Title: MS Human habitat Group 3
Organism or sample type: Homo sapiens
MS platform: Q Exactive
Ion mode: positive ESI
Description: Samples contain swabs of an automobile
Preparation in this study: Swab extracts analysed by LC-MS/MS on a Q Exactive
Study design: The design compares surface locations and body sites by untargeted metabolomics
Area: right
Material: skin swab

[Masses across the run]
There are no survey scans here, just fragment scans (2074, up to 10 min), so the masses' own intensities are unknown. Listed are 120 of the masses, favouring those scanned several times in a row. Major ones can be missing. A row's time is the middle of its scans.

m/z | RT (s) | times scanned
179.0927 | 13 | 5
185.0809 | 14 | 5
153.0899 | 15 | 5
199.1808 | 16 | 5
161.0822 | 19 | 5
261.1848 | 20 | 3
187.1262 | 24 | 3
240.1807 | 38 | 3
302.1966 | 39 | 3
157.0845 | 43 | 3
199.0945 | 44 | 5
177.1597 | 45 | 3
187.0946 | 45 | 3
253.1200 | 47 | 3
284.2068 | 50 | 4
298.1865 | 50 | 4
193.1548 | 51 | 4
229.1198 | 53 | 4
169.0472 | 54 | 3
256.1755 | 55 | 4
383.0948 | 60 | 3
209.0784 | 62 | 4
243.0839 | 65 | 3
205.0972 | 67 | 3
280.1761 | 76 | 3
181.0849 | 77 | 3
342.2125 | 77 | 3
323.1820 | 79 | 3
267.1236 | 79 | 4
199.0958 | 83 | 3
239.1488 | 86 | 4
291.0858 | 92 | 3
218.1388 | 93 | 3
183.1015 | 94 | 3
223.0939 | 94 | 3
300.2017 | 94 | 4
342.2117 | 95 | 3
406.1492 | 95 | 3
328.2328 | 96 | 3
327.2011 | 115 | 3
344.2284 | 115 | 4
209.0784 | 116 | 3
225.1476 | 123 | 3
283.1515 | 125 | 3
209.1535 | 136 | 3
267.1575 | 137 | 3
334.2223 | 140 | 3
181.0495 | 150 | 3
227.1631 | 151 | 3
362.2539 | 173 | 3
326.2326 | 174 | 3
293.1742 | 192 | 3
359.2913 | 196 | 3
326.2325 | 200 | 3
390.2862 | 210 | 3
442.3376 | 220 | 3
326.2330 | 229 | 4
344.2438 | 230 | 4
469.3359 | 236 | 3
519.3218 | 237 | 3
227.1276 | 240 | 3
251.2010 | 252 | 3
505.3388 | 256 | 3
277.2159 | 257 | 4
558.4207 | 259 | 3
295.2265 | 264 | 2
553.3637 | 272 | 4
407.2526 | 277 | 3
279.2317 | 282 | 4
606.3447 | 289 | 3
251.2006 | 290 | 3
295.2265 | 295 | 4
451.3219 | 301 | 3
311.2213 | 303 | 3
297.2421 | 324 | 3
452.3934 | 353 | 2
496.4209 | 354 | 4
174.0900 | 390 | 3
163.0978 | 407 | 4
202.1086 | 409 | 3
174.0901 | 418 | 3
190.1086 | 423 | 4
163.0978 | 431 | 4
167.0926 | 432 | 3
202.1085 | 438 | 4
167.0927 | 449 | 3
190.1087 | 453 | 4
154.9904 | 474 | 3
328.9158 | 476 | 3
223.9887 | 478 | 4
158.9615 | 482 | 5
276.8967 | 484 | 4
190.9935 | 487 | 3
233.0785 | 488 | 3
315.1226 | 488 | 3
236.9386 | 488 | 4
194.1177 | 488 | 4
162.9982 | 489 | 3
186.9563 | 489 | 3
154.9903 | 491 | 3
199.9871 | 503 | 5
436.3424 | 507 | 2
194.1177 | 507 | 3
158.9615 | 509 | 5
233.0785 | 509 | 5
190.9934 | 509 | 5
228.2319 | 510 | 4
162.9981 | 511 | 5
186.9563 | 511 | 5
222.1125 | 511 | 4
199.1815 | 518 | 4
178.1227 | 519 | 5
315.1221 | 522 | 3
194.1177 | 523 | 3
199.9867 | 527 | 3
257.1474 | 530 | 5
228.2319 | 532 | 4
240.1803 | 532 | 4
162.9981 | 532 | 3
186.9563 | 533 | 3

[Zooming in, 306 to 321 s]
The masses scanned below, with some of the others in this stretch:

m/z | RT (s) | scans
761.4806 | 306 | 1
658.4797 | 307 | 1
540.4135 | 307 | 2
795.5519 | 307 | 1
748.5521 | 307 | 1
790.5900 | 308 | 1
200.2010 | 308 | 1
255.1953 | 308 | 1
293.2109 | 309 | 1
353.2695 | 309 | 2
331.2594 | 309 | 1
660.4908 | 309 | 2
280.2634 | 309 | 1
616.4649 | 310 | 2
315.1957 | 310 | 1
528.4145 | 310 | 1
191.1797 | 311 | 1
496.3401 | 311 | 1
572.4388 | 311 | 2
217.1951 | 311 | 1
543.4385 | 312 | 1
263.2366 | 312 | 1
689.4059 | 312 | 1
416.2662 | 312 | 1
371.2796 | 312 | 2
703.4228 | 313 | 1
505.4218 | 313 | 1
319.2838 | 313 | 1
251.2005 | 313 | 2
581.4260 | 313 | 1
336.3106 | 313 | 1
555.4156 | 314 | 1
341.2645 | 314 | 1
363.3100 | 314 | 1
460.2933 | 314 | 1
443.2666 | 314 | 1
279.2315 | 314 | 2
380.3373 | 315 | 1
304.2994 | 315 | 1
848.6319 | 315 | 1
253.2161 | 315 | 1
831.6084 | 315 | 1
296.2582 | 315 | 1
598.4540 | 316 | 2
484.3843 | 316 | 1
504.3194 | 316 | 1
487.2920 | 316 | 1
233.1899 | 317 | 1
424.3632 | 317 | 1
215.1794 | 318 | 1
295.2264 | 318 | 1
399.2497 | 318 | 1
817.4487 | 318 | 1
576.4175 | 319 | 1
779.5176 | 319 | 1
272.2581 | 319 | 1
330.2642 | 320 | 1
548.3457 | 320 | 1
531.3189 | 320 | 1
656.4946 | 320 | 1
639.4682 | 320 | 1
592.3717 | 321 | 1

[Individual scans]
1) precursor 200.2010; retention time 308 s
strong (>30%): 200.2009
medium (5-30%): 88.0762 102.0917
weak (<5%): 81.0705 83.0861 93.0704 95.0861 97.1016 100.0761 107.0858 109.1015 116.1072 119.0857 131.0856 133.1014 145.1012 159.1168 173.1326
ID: Likely Dodecanamide, CCCCCCCCCCCC(N)=O or a close isomer (C12H25NO, [M+H]+). Estimated probability 0.73.
Peak assignments:
  200.2009 C12H26NO+ precursor
  116.1072 C6H14NO+ loss of C6H12
  109.1015 C8H13+
  107.0858 C8H11+
  102.0917 C5H12NO+ loss of C7H14
  100.0761 C5H10NO+ loss of C7H16
  97.1016 C7H13+ loss of C5H13NO
  95.0861 C7H11+
  93.0704 C7H9+
  88.0762 C4H10NO+ loss of C8H16
  83.0861 C6H11+ loss of C6H15NO
  81.0705 C6H9+

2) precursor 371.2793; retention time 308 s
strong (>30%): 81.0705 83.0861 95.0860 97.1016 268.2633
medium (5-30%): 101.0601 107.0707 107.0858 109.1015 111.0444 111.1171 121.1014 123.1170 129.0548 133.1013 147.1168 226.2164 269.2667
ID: Ion formula probably C21H39O5+. Estimated probability 0.64.
Peak assignments:
  147.1168 C11H15+
  129.0548 C6H9O3+
  123.1170 C9H15+
  121.1014 C9H13+
  111.1171 C8H15+
  111.0444 C6H7O2+
  109.1015 C8H13+
  107.0858 C8H11+
  107.0707 C4H11O3+
  101.0601 C5H9O2+
  97.1016 C7H13+
  95.0860 C7H11+
  83.0861 C6H11+
  81.0705 C6H9+

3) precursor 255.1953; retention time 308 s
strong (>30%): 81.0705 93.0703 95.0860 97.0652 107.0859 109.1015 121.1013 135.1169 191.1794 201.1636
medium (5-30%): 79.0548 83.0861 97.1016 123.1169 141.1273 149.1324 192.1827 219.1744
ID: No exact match. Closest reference: Brassylic acid, O=C(O)CCCCCCCCCCCC(=O)O ([M+H-H2O]+ 227.1642), shifted by +28.0313 (+C2H4). Ion formula C15H27O3+. Reads as C2H4 more (chain two carbons longer, or two methyls). The formula is firmer than the structure.
Peak assignments:
  219.1744 C15H23O+ loss of 2 H2O
  201.1636 C15H21+ loss of 3 H2O
  191.1794 C14H23+ loss of CH2O2 + H2O
  149.1324 C11H17+ loss of C4H10O3
  135.1169 C10H15+ loss of C5H12O3
  123.1169 C9H15+ loss of C6H12O3
  121.1013 C9H13+ loss of C6H14O3
  109.1015 C8H13+ loss of C7H14O3
  107.0859 C8H11+ loss of C7H16O3
  97.1016 C7H13+ loss of C8H14O3
  97.0652 C6H9O+ loss of C9H18O2
  95.0860 C7H11+ loss of C8H16O3
  93.0703 C7H9+ loss of C8H18O3
  83.0861 C6H11+ loss of C9H16O3
  81.0705 C6H9+ loss of C9H18O3
  79.0548 C6H7+ loss of C9H20O3

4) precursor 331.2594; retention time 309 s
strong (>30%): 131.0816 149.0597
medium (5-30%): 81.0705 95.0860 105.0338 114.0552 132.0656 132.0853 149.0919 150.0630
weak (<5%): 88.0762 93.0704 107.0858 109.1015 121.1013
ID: By mass alone: 149.0919 C5H13N2O3+, 132.0656 C5H10NO3+, 131.0816 C5H11N2O2+, 114.0552 C5H8NO2+, 95.0860 C7H11+, 81.0705 C6H9+.

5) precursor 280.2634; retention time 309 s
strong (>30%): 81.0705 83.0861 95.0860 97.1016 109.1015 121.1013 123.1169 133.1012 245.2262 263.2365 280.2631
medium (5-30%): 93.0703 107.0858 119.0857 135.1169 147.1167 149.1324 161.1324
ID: Probably FA 18:2 amide, C18H33NO, as [M+H]+. Estimated probability 0.78.
Peak assignments:
  280.2631 C18H34NO+ precursor
  263.2365 C18H31O+ loss of NH3
  245.2262 C18H29+ loss of H2O + NH3
  149.1324 C11H17+ loss of C7H17NO
  147.1167 C11H15+
  135.1169 C10H15+ loss of C8H19NO
  123.1169 C9H15+ loss of C9H19NO
  121.1013 C9H13+ loss of C9H21NO
  119.0857 C9H11+
  109.1015 C8H13+ loss of C10H21NO
  107.0858 C8H11+ loss of C10H23NO
  97.1016 C7H13+ loss of C11H21NO
  95.0860 C7H11+ loss of C11H23NO
  93.0703 C7H9+ loss of C11H25NO
  83.0861 C6H11+ loss of C12H23NO
  81.0705 C6H9+ loss of C12H25NO

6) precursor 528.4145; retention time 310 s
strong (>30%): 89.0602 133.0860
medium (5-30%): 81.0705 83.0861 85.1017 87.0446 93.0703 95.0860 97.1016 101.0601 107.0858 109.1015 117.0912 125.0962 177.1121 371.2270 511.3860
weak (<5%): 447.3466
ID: By mass alone: 117.0912 C6H13O2+, 109.1015 C8H13+, 107.0858 C8H11+, 101.0601 C5H9O2+, 97.1016 C7H13+, 95.0860 C7H11+, 93.0703 C7H9+, 89.0602 C4H9O2+, 87.0446 C4H7O2+, 85.1017 C6H13+, 83.0861 C6H11+, 81.0705 C6H9+.

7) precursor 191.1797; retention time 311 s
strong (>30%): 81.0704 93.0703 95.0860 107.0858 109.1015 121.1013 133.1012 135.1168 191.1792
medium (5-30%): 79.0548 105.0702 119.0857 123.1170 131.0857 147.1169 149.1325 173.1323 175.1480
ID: The ion is C14H23+. Estimated probability 1.00.
Peak assignments:
  191.1792 C14H23+ precursor
  175.1480 C13H19+ loss of CH4
  149.1325 C11H17+ loss of C3H6
  147.1169 C11H15+ loss of C3H8
  135.1168 C10H15+ loss of C4H8
  123.1170 C9H15+ loss of C5H8
  121.1013 C9H13+ loss of C5H10
  119.0857 C9H11+ loss of C5H12
  109.1015 C8H13+ loss of C6H10
  107.0858 C8H11+ loss of C6H12
  105.0702 C8H9+ loss of C6H14
  95.0860 C7H11+ loss of C7H12
  93.0703 C7H9+ loss of C7H14
  81.0704 C6H9+ loss of C8H14
  79.0548 C6H7+ loss of C8H16

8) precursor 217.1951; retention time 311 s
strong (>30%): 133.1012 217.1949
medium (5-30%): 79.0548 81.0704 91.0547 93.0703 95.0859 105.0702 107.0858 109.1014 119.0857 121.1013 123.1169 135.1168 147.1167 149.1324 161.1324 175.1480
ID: The ion is C16H25+. Estimated probability 1.00.
Peak assignments:
  217.1949 C16H25+ precursor
  175.1480 C13H19+ loss of C3H6
  161.1324 C12H17+ loss of C4H8
  149.1324 C11H17+ loss of C5H8
  147.1167 C11H15+ loss of C5H10
  135.1168 C10H15+ loss of C6H10
  123.1169 C9H15+ loss of C7H10
  121.1013 C9H13+ loss of C7H12
  119.0857 C9H11+ loss of C7H14
  109.1014 C8H13+ loss of C8H12
  107.0858 C8H11+ loss of C8H14
  105.0702 C8H9+ loss of C8H16
  95.0859 C7H11+ loss of C9H14
  93.0703 C7H9+ loss of C9H16
  91.0547 C7H7+ loss of C9H18
  81.0704 C6H9+ loss of C10H16
  79.0548 C6H7+ loss of C10H18

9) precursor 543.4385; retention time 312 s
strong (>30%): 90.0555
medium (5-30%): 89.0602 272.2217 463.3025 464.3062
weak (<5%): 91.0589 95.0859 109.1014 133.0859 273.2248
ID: Ion formula probably C30H59N2O6+. This ion alone may not settle the call. Estimated probability 0.53.
Peak assignments:
  272.2217 C15H30NO3+
  95.0859 C7H11+
  90.0555 C3H8NO2+

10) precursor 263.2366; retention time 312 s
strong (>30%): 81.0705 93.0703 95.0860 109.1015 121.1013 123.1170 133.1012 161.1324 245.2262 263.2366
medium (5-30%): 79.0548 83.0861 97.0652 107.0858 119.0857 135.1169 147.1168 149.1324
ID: Elutes with scan 5, and together they fit one molecule, C18H33NO, as [M+H]+ there and [M+H-NH3]+ here. So this ion is probably C18H31O+.
Peak assignments:
  263.2366 C18H31O+ precursor
  245.2262 C18H29+ loss of H2O
  161.1324 C12H17+ loss of C6H14O
  149.1324 C11H17+ loss of C7H14O
  147.1168 C11H15+ loss of C7H16O
  135.1169 C10H15+ loss of C8H16O
  123.1170 C9H15+ loss of C9H16O
  121.1013 C9H13+ loss of C9H18O
  119.0857 C9H11+ loss of C9H20O
  109.1015 C8H13+ loss of C10H18O
  107.0858 C8H11+ loss of C10H20O
  97.0652 C6H9O+ loss of C12H22
  95.0860 C7H11+ loss of C11H20O
  93.0703 C7H9+ loss of C11H22O
  83.0861 C6H11+ loss of C12H20O
  81.0705 C6H9+ loss of C12H22O
  79.0548 C6H7+ loss of C12H24O

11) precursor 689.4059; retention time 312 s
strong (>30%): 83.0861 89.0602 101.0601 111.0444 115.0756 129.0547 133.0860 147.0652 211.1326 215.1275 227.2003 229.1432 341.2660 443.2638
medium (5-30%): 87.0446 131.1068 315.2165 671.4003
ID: Likely formula C35H60O13 ([M+H]+, ion C35H61O13+). Estimated probability 0.80.
Peak assignments:
  671.4003 C35H59O12+ loss of H2O
  443.2638 C23H39O8+
  315.2165 C17H31O5+
  229.1432 C12H21O4+
  227.2003 C14H27O2+
  215.1275 C11H19O4+
  211.1326 C12H19O3+
  147.0652 C6H11O4+
  131.1068 C7H15O2+
  129.0547 C6H9O3+
  115.0756 C6H11O2+
  111.0444 C6H7O2+
  101.0601 C5H9O2+
  89.0602 C4H9O2+
  87.0446 C4H7O2+
  83.0861 C6H11+

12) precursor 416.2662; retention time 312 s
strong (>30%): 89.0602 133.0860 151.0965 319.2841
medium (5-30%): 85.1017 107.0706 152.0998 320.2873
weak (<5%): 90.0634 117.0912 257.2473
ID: Likely 2-[2-(2-dodecoxyethoxy)ethoxy]ethyl hydrogen sulfate, CCCCCCCCCCCCOCCOCCOCCOS(=O)(=O)O or a close isomer (C18H38O7S, [M+NH4]+). Estimated probability 0.70.
Peak assignments:
  319.2841 C18H39O4+ loss of H3NO3S
  151.0965 C6H15O4+
  117.0912 C6H13O2+
  107.0706 C4H11O3+
  89.0602 C4H9O2+
  85.1017 C6H13+

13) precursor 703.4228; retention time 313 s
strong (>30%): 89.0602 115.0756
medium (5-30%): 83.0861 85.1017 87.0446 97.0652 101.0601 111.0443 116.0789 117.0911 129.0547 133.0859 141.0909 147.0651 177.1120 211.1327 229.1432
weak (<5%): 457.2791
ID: Ion formula probably C36H63O13+. This ion alone may not settle the call. Estimated probability 0.72.
Peak assignments:
  457.2791 C24H41O8+
  229.1432 C12H21O4+
  211.1327 C12H19O3+
  177.1120 C8H17O4+
  147.0651 C6H11O4+
  141.0909 C8H13O2+
  129.0547 C6H9O3+
  117.0911 C6H13O2+
  115.0756 C6H11O2+
  111.0443 C6H7O2+
  101.0601 C5H9O2+
  97.0652 C6H9O+
  89.0602 C4H9O2+
  87.0446 C4H7O2+
  85.1017 C6H13+
  83.0861 C6H11+

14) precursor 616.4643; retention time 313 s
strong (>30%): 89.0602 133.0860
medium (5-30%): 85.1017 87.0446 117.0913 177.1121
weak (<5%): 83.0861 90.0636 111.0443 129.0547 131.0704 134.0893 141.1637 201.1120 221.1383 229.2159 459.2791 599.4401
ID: [M+NH4]+ of C30H62O11; a weak lead is CCCCCCCCCCOCCOCCOCCOCCOCCOCCOCCOCCOCCOCCO or something close to it. Estimated probability 0.58.
Peak assignments:
  459.2791 C20H43O11+ loss of C10H23N
  201.1120 C10H17O4+
  177.1121 C8H17O4+
  117.0913 C6H13O2+
  89.0602 C4H9O2+
  87.0446 C4H7O2+
  85.1017 C6H13+
  83.0861 C6H11+

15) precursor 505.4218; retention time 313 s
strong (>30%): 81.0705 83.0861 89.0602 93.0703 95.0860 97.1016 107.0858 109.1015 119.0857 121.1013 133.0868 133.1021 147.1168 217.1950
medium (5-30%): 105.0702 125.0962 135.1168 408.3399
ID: By mass alone: 147.1168 C11H15+, 135.1168 C10H15+, 121.1013 C9H13+, 119.0857 C9H11+, 109.1015 C8H13+, 107.0858 C8H11+, 105.0702 C8H9+, 97.1016 C7H13+, 95.0860 C7H11+, 93.0703 C7H9+, 89.0602 C4H9O2+, 83.0861 C6H11+, 81.0705 C6H9+.

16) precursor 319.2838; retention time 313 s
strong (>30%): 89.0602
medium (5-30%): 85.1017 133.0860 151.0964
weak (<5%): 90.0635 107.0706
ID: Tentative: Triethylene Glycol Monododecyl Ether (C18H38O4, [M+H]+), CCCCCCCCCCCCOCCOCCOCCO, or a close isomer. Branching and double-bond position are not determined by this spectrum.
Peak assignments:
  151.0964 C6H15O4+ loss of C12H24
  107.0706 C4H11O3+
  85.1017 C6H13+

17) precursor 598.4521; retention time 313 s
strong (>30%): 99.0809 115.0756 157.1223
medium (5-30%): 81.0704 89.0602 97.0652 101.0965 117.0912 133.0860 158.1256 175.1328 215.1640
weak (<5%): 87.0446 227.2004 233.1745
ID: Likely formula C30H60O10 ([M+NH4]+, ion C30H64NO10+). Estimated probability 0.90.
Structure candidates for C30H60O10 [M+NH4]+, most likely first:
  C=CCOCC(C)OCC(C)OCC(C)OCC(C)OCC(C)OCC(C)OCC(C)OCC(C)OCC(C)O (in silico) (16%)
  C=CCOC(C)COC(C)COC(C)COC(C)COC(C)COC(C)COC(C)COC(C)COC(C)CO (in silico) (4%)
  1,5,9,13,17,21,25,29,33,37-decaoxacyclotetracontane, C1COCCCOCCCOCCCOCCCOCCCOCCCOCCCOCCCOCCCOC1 (3%)
  not listed (77%)
Peak assignments:
  215.1640 C12H23O3+
  175.1328 C9H19O3+
  157.1223 C9H17O2+
  117.0912 C6H13O2+
  115.0756 C6H11O2+
  101.0965 C6H13O+
  99.0809 C6H11O+
  97.0652 C6H9O+
  89.0602 C4H9O2+
  87.0446 C4H7O2+
  81.0704 C6H9+

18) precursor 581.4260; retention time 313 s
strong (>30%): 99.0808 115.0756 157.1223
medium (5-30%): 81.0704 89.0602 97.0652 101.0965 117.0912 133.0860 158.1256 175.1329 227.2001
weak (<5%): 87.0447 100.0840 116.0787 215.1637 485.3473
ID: Elutes with scan 17, and the two masses fit one molecule, C30H60O10, as [M+NH4]+ there and [M+H]+ here. That would make the ion C30H61O10+.
Structure candidates for C30H60O10 [M+H]+, most likely first:
  C=CCOCC(C)OCC(C)OCC(C)OCC(C)OCC(C)OCC(C)OCC(C)OCC(C)OCC(C)O (in silico) (6%)
  1,5,9,13,17,21,25,29,33,37-decaoxacyclotetracontane, C1COCCCOCCCOCCCOCCCOCCCOCCCOCCCOCCCOCCCOC1 (5%)
  not listed (89%)
Peak assignments:
  227.2001 C14H27O2+
  215.1637 C12H23O3+
  175.1329 C9H19O3+
  157.1223 C9H17O2+
  117.0912 C6H13O2+
  115.0756 C6H11O2+
  101.0965 C6H13O+
  99.0808 C6H11O+
  97.0652 C6H9O+
  89.0602 C4H9O2+
  81.0704 C6H9+

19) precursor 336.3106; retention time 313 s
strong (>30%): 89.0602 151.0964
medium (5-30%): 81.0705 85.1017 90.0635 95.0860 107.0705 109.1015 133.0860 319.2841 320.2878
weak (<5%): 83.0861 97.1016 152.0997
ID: Elutes with scan 16, and the two masses fit one molecule, C18H38O4, as [M+H]+ there and [M+NH4]+ here. Likely Triethylene Glycol Monododecyl Ether, CCCCCCCCCCCCOCCOCCOCCO or a close isomer (C18H38O4, [M+NH4]+). Estimated probability 0.71. Class: Organooxygen compounds.
Peak assignments:
  319.2841 C18H39O4+ loss of NH3
  151.0964 C6H15O4+ loss of C12H27N
  109.1015 C8H13+
  107.0705 C4H11O3+
  97.1016 C7H13+
  95.0860 C7H11+
  85.1017 C6H13+
  83.0861 C6H11+
  81.0705 C6H9+

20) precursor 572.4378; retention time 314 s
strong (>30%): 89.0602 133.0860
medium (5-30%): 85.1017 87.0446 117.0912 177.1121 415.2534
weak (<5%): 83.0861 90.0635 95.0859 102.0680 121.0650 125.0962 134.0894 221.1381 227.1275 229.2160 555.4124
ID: [M+NH4]+ of C28H58O10; a weak lead is CCCCCCCCCCOCCOCCOCCOCCOCCOCCOCCOCCOCCO or something close to it. Estimated probability 0.50. Class: Organooxygen compounds.
Peak assignments:
  555.4124 C28H59O10+ loss of NH3
  415.2534 C18H39O10+ loss of C10H23N
  229.2160 C14H29O2+
  227.1275 C12H19O4+
  177.1121 C8H17O4+
  121.0650 C8H9O+
  117.0912 C6H13O2+
  89.0602 C4H9O2+
  87.0446 C4H7O2+
  85.1017 C6H13+
  83.0861 C6H11+

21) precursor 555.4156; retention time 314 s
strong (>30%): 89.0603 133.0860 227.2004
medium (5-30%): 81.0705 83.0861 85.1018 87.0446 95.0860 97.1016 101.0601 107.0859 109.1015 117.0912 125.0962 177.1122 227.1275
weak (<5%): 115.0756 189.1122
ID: By mass alone: 117.0912 C6H13O2+, 109.1015 C8H13+, 107.0859 C8H11+, 101.0601 C5H9O2+, 97.1016 C7H13+, 95.0860 C7H11+, 89.0603 C4H9O2+, 87.0446 C4H7O2+, 85.1018 C6H13+, 83.0861 C6H11+, 81.0705 C6H9+.

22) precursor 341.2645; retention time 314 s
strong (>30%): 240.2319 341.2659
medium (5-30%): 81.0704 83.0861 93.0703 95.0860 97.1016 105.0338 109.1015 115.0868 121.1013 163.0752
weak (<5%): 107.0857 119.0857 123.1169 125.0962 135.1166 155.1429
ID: Comes out with scan 16, and the two masses fit one molecule, C18H38O4, as [M+H]+ there and [M+Na]+ here. Without that clue: By mass alone: 135.1166 C10H15+, 123.1169 C9H15+, 121.1013 C9H13+, 119.0857 C9H11+, 115.0868 C5H11N2O+, 109.1015 C8H13+, 107.0857 C8H11+, 97.1016 C7H13+, 95.0860 C7H11+, 93.0703 C7H9+, 83.0861 C6H11+, 81.0704 C6H9+. Candidate ion formulas, none certain: C16H33N6O2+, score 0.37.

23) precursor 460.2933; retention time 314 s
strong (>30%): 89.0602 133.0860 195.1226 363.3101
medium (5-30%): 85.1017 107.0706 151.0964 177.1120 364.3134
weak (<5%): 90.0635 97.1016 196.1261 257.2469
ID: Likely CCCCCCCCCCCCOCCOCCOCCOCCOS(=O)(=O)O or a close isomer (C20H42O8S, [M+NH4]+). Estimated probability 0.75. Class: Organic sulfuric acids and derivatives.
Peak assignments:
  363.3101 C20H43O5+ loss of H3NO3S
  257.2469 C16H33O2+
  195.1226 C8H19O5+
  177.1120 C8H17O4+
  151.0964 C6H15O4+
  107.0706 C4H11O3+
  89.0602 C4H9O2+
  85.1017 C6H13+

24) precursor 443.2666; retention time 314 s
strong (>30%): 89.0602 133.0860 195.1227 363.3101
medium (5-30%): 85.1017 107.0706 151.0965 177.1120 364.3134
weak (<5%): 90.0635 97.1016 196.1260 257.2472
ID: Appears at about the same time as scan 23, and the two masses fit one molecule, C20H42O8S, as [M+NH4]+ there and [M+H]+ here. Likely CCCCCCCCCCCCOCCOCCOCCOCCOS(=O)(=O)O or a close isomer (C20H42O8S, [M+H]+). Estimated probability 0.73.
Peak assignments:
  363.3101 C20H43O5+ loss of SO3
  195.1227 C8H19O5+
  177.1120 C8H17O4+
  151.0965 C6H15O4+
  107.0706 C4H11O3+
  89.0602 C4H9O2+
  85.1017 C6H13+

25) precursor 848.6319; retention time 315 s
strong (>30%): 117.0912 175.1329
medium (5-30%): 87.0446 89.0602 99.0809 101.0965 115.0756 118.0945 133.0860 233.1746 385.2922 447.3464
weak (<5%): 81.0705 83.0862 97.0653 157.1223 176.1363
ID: [M+NH4]+ of C42H86O15, probably CC(O)COC(C)COC(C)COC(C)COC(C)COC(C)COC(C)COC(C)COC(C)COC(C)COC(C)COC(C)COC(C)COC(C)CO. Estimated probability 0.76.
Structure candidates for C42H86O15 [M+NH4]+, most likely first:
  CC(O)COC(C)COC(C)COC(C)COC(C)COC(C)COC(C)COC(C)COC(C)COC(C)COC(C)COC(C)COC(C)COC(C)CO (76%)
  not listed (24%)
Peak assignments:
  447.3464 C28H47O4+
  233.1746 C12H25O4+
  175.1329 C9H19O3+
  117.0912 C6H13O2+
  115.0756 C6H11O2+
  101.0965 C6H13O+
  99.0809 C6H11O+
  89.0602 C4H9O2+ from *COC(C)CO
  87.0446 C4H7O2+

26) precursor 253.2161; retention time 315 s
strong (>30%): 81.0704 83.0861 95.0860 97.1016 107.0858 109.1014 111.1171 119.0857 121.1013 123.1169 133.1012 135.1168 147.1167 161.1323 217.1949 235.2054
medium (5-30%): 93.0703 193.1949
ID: The ion is C16H29O2+. Estimated probability 1.00. Class: Fatty Acyls.
Peak assignments:
  235.2054 C16H27O+ loss of H2O
  217.1949 C16H25+ loss of 2 H2O
  193.1949 C14H25+ loss of C2H4O2
  135.1168 C10H15+ loss of C6H14O2
  123.1169 C9H15+ loss of C7H14O2
  121.1013 C9H13+ loss of C7H16O2
  119.0857 C9H11+
  111.1171 C8H15+ loss of C8H14O2
  109.1014 C8H13+ loss of C8H16O2
  107.0858 C8H11+ loss of C8H18O2
  97.1016 C7H13+ loss of C9H16O2
  95.0860 C7H11+ loss of C9H18O2
  93.0703 C7H9+ loss of C9H20O2
  83.0861 C6H11+ loss of C10H18O2
  81.0704 C6H9+ loss of C10H20O2

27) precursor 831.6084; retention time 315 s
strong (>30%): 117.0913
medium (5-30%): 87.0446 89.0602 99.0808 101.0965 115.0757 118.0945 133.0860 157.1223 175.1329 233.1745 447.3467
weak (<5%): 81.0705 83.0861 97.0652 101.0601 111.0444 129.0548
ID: Appears at about the same time as scan 25, and the two masses fit one molecule, C42H86O15, as [M+NH4]+ there and [M+H]+ here. [M+H]+ of C42H86O15; best candidate, uncertain: CC(O)COC(C)COC(C)COC(C)COC(C)COC(C)COC(C)COC(C)COC(C)COC(C)COC(C)COC(C)COC(C)COC(C)CO. A better scan would help confirm this. Estimated probability 0.68.
Structure candidates for C42H86O15 [M+H]+, most likely first:
  CC(O)COC(C)COC(C)COC(C)COC(C)COC(C)COC(C)COC(C)COC(C)COC(C)COC(C)COC(C)COC(C)COC(C)CO (68%)
  OCCCOCCCOCCCOCCCOCCCOCCCOCCCOCCCOCCCOCCCOCCCOCCCOCCCOCCCO (3%)
  not listed (29%)
Peak assignments:
  447.3467 C28H47O4+
  233.1745 C12H25O4+
  175.1329 C9H19O3+
  157.1223 C9H17O2+
  117.0913 C6H13O2+
  115.0757 C6H11O2+
  101.0965 C6H13O+
  101.0601 C5H9O2+
  99.0808 C6H11O+
  97.0652 C6H9O+
  89.0602 C4H9O2+
  87.0446 C4H7O2+
  83.0861 C6H11+
  81.0705 C6H9+

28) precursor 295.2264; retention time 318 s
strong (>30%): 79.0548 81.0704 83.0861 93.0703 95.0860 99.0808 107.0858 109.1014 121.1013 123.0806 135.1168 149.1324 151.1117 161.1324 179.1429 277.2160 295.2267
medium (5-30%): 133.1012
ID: Likely formula C18H30O3 ([M+H]+, ion C18H31O3+). Estimated probability 0.98.
Peak assignments:
  295.2267 C18H31O3+ precursor
  277.2160 C18H29O2+ loss of H2O
  179.1429 C12H19O+ loss of C6H12O2
  161.1324 C12H17+ loss of C6H14O3
  151.1117 C10H15O+ loss of C8H16O2
  149.1324 C11H17+ loss of C7H14O3
  135.1168 C10H15+ loss of C8H16O3
  123.0806 C8H11O+ loss of C10H20O2
  121.1013 C9H13+ loss of C9H18O3
  109.1014 C8H13+ loss of C10H18O3
  107.0858 C8H11+ loss of C10H20O3
  99.0808 C6H11O+ loss of C12H20O2
  95.0860 C7H11+
  93.0703 C7H9+
  83.0861 C6H11+
  81.0704 C6H9+
  79.0548 C6H7+

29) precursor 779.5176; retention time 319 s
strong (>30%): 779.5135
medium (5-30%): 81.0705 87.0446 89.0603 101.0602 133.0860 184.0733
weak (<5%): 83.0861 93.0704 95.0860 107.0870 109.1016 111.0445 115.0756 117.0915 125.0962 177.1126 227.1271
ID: By mass alone: 117.0915 C6H13O2+, 115.0756 C6H11O2+, 111.0445 C6H7O2+, 109.1016 C8H13+, 101.0602 C5H9O2+, 95.0860 C7H11+, 93.0704 C7H9+, 89.0603 C4H9O2+, 87.0446 C4H7O2+, 83.0861 C6H11+, 81.0705 C6H9+.

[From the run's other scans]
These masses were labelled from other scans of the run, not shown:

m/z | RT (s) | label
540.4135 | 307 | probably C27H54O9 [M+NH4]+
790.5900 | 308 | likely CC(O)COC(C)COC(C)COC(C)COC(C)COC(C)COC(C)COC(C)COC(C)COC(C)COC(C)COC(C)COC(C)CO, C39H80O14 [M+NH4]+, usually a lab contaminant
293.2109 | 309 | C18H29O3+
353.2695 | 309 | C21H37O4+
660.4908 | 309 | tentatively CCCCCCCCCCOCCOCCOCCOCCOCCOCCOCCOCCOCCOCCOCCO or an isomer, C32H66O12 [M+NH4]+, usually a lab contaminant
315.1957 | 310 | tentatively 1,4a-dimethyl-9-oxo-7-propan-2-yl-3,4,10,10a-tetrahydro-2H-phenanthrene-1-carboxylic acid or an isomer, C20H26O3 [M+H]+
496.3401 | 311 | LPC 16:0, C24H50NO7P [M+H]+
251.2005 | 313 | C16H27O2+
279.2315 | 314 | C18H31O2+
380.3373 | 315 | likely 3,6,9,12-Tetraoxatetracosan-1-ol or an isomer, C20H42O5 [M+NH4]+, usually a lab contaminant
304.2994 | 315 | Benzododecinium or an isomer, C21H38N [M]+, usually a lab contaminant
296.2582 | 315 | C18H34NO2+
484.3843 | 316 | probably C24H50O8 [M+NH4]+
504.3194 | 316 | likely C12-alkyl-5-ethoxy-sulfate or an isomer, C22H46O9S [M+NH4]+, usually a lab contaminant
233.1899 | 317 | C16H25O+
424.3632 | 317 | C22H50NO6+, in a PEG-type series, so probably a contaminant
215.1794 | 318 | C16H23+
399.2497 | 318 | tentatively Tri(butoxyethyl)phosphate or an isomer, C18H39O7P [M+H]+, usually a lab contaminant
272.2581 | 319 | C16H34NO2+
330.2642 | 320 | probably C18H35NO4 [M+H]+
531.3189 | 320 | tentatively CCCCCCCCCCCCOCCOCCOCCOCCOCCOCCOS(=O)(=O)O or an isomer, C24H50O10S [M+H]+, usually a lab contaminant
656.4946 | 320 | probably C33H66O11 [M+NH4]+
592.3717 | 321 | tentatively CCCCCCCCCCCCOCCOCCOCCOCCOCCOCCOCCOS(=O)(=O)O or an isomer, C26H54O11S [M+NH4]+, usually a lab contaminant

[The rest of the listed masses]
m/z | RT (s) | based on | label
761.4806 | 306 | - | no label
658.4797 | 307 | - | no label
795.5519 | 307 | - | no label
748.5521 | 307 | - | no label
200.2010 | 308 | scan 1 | likely Dodecanamide or an isomer, C12H25NO [M+H]+, usually a lab contaminant
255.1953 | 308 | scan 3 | C15H27O3+
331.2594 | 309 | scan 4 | no label
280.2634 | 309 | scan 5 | likely FA 18:2 amide, C18H33NO [M+H]+
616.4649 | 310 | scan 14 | tentatively CCCCCCCCCCOCCOCCOCCOCCOCCOCCOCCOCCOCCOCCO or an isomer, C30H62O11 [M+NH4]+, usually a lab contaminant
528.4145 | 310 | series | probably a PEG-type polymer or detergent, one of a series 44.026 Da apart in neutral mass
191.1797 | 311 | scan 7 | C14H23+
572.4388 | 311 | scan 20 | tentatively CCCCCCCCCCOCCOCCOCCOCCOCCOCCOCCOCCOCCO or an isomer, C28H58O10 [M+NH4]+, usually a lab contaminant
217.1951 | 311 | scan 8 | C16H25+
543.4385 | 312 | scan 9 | tentatively C30H59N2O6+
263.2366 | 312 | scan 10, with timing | probably [M+H-NH3]+ of the molecule that gives 280.2634 (likely FA 18:2 amide)
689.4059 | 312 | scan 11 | probably C35H60O13 [M+H]+
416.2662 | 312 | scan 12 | likely 2-[2-(2-dodecoxyethoxy)ethoxy]ethyl hydrogen sulfate or an isomer, C18H38O7S [M+NH4]+, usually a lab contaminant
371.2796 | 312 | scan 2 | tentatively C21H39O5+
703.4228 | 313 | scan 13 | tentatively C36H63O13+
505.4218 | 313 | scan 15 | no label
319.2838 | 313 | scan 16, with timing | probably [M+H]+ of the molecule that gives 336.3106 (likely Triethylene Glycol Monododecyl Ether or an isomer), usually a lab contaminant
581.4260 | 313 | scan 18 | probably C30H60O10 [M+H]+
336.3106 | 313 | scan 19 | likely Triethylene Glycol Monododecyl Ether or an isomer, C18H38O4 [M+NH4]+, usually a lab contaminant
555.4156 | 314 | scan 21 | no label
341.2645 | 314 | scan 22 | no label
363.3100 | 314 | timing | probably [M+H]+ of the molecule that gives 380.3373 (likely 3,6,9,12-Tetraoxatetracosan-1-ol or an isomer), usually a lab contaminant
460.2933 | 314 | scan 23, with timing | probably [M+NH4]+ of the molecule that gives 443.2666 (likely CCCCCCCCCCCCOCCOCCOCCOCCOS(=O)(=O)O or an isomer), usually a lab contaminant
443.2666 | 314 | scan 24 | likely CCCCCCCCCCCCOCCOCCOCCOCCOS(=O)(=O)O or an isomer, C20H42O8S [M+H]+, usually a lab contaminant
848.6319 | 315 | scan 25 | likely CC(O)COC(C)COC(C)COC(C)COC(C)COC(C)COC(C)COC(C)COC(C)COC(C)COC(C)COC(C)COC(C)COC(C)CO, C42H86O15 [M+NH4]+, usually a lab contaminant
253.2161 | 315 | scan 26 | C16H29O2+
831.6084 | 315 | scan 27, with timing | probably [M+H]+ of the molecule that gives 848.6319 (C42H86O15), usually a lab contaminant
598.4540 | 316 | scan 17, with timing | probably [M+NH4]+ of the molecule that gives 581.4260 (C30H60O10)
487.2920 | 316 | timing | probably [M+H]+ of the molecule that gives 504.3194 (likely C12-alkyl-5-ethoxy-sulfate or an isomer), usually a lab contaminant
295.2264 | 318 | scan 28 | probably C18H30O3 [M+H]+
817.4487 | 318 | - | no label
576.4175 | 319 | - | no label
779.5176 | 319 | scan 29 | no label
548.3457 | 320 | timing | probably [M+NH4]+ of the molecule that gives 531.3189 (tentatively CCCCCCCCCCCCOCCOCCOCCOCCOCCOCCOS(=O)(=O)O or an isomer), usually a lab contaminant
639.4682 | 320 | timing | probably [M+H]+ of the molecule that gives 656.4946 (C33H66O11)

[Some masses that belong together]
- At 309 s, 2 masses probably come from one molecule, likely FA 18:2 amide (C18H33NO): 280.2634 [M+H]+ and 263.2366 [M+H-NH3]+.
- At 313 s, 2 masses probably come from one molecule, C30H60O10: 581.4260 [M+H]+ and 598.4540 [M+NH4]+.
- At 313 s, 2 masses probably come from one molecule, likely Triethylene Glycol Monododecyl Ether or an isomer (C18H38O4), usually a lab contaminant: 336.3106 [M+NH4]+ and 319.2838 [M+H]+.
- At 314 s, 2 masses probably come from one molecule, likely CCCCCCCCCCCCOCCOCCOCCOCCOS(=O)(=O)O or an isomer (C20H42O8S), usually a lab contaminant: 443.2666 [M+H]+ and 460.2933 [M+NH4]+.
- At 315 s, 2 masses probably come from one molecule, likely 3,6,9,12-Tetraoxatetracosan-1-ol or an isomer (C20H42O5), usually a lab contaminant: 380.3373 [M+NH4]+ and 363.3100 [M+H]+.
- At 315 s, 2 masses probably come from one molecule, likely CC(O)COC(C)COC(C)COC(C)COC(C)COC(C)COC(C)COC(C)COC(C)COC(C)COC(C)COC(C)COC(C)COC(C)CO (C42H86O15), usually a lab contaminant: 848.6319 [M+NH4]+ and 831.6084 [M+H]+.
- At 316 s, 2 masses probably come from one molecule, likely C12-alkyl-5-ethoxy-sulfate or an isomer (C22H46O9S), usually a lab contaminant: 504.3194 [M+NH4]+ and 487.2920 [M+H]+.
- At 320 s, 2 masses probably come from one molecule, tentatively CCCCCCCCCCCCOCCOCCOCCOCCOCCOCCOS(=O)(=O)O or an isomer (C24H50O10S), usually a lab contaminant: 531.3189 [M+H]+ and 548.3457 [M+NH4]+.
- At 320 s, 2 masses probably come from one molecule, C33H66O11: 656.4946 [M+NH4]+ and 639.4682 [M+H]+.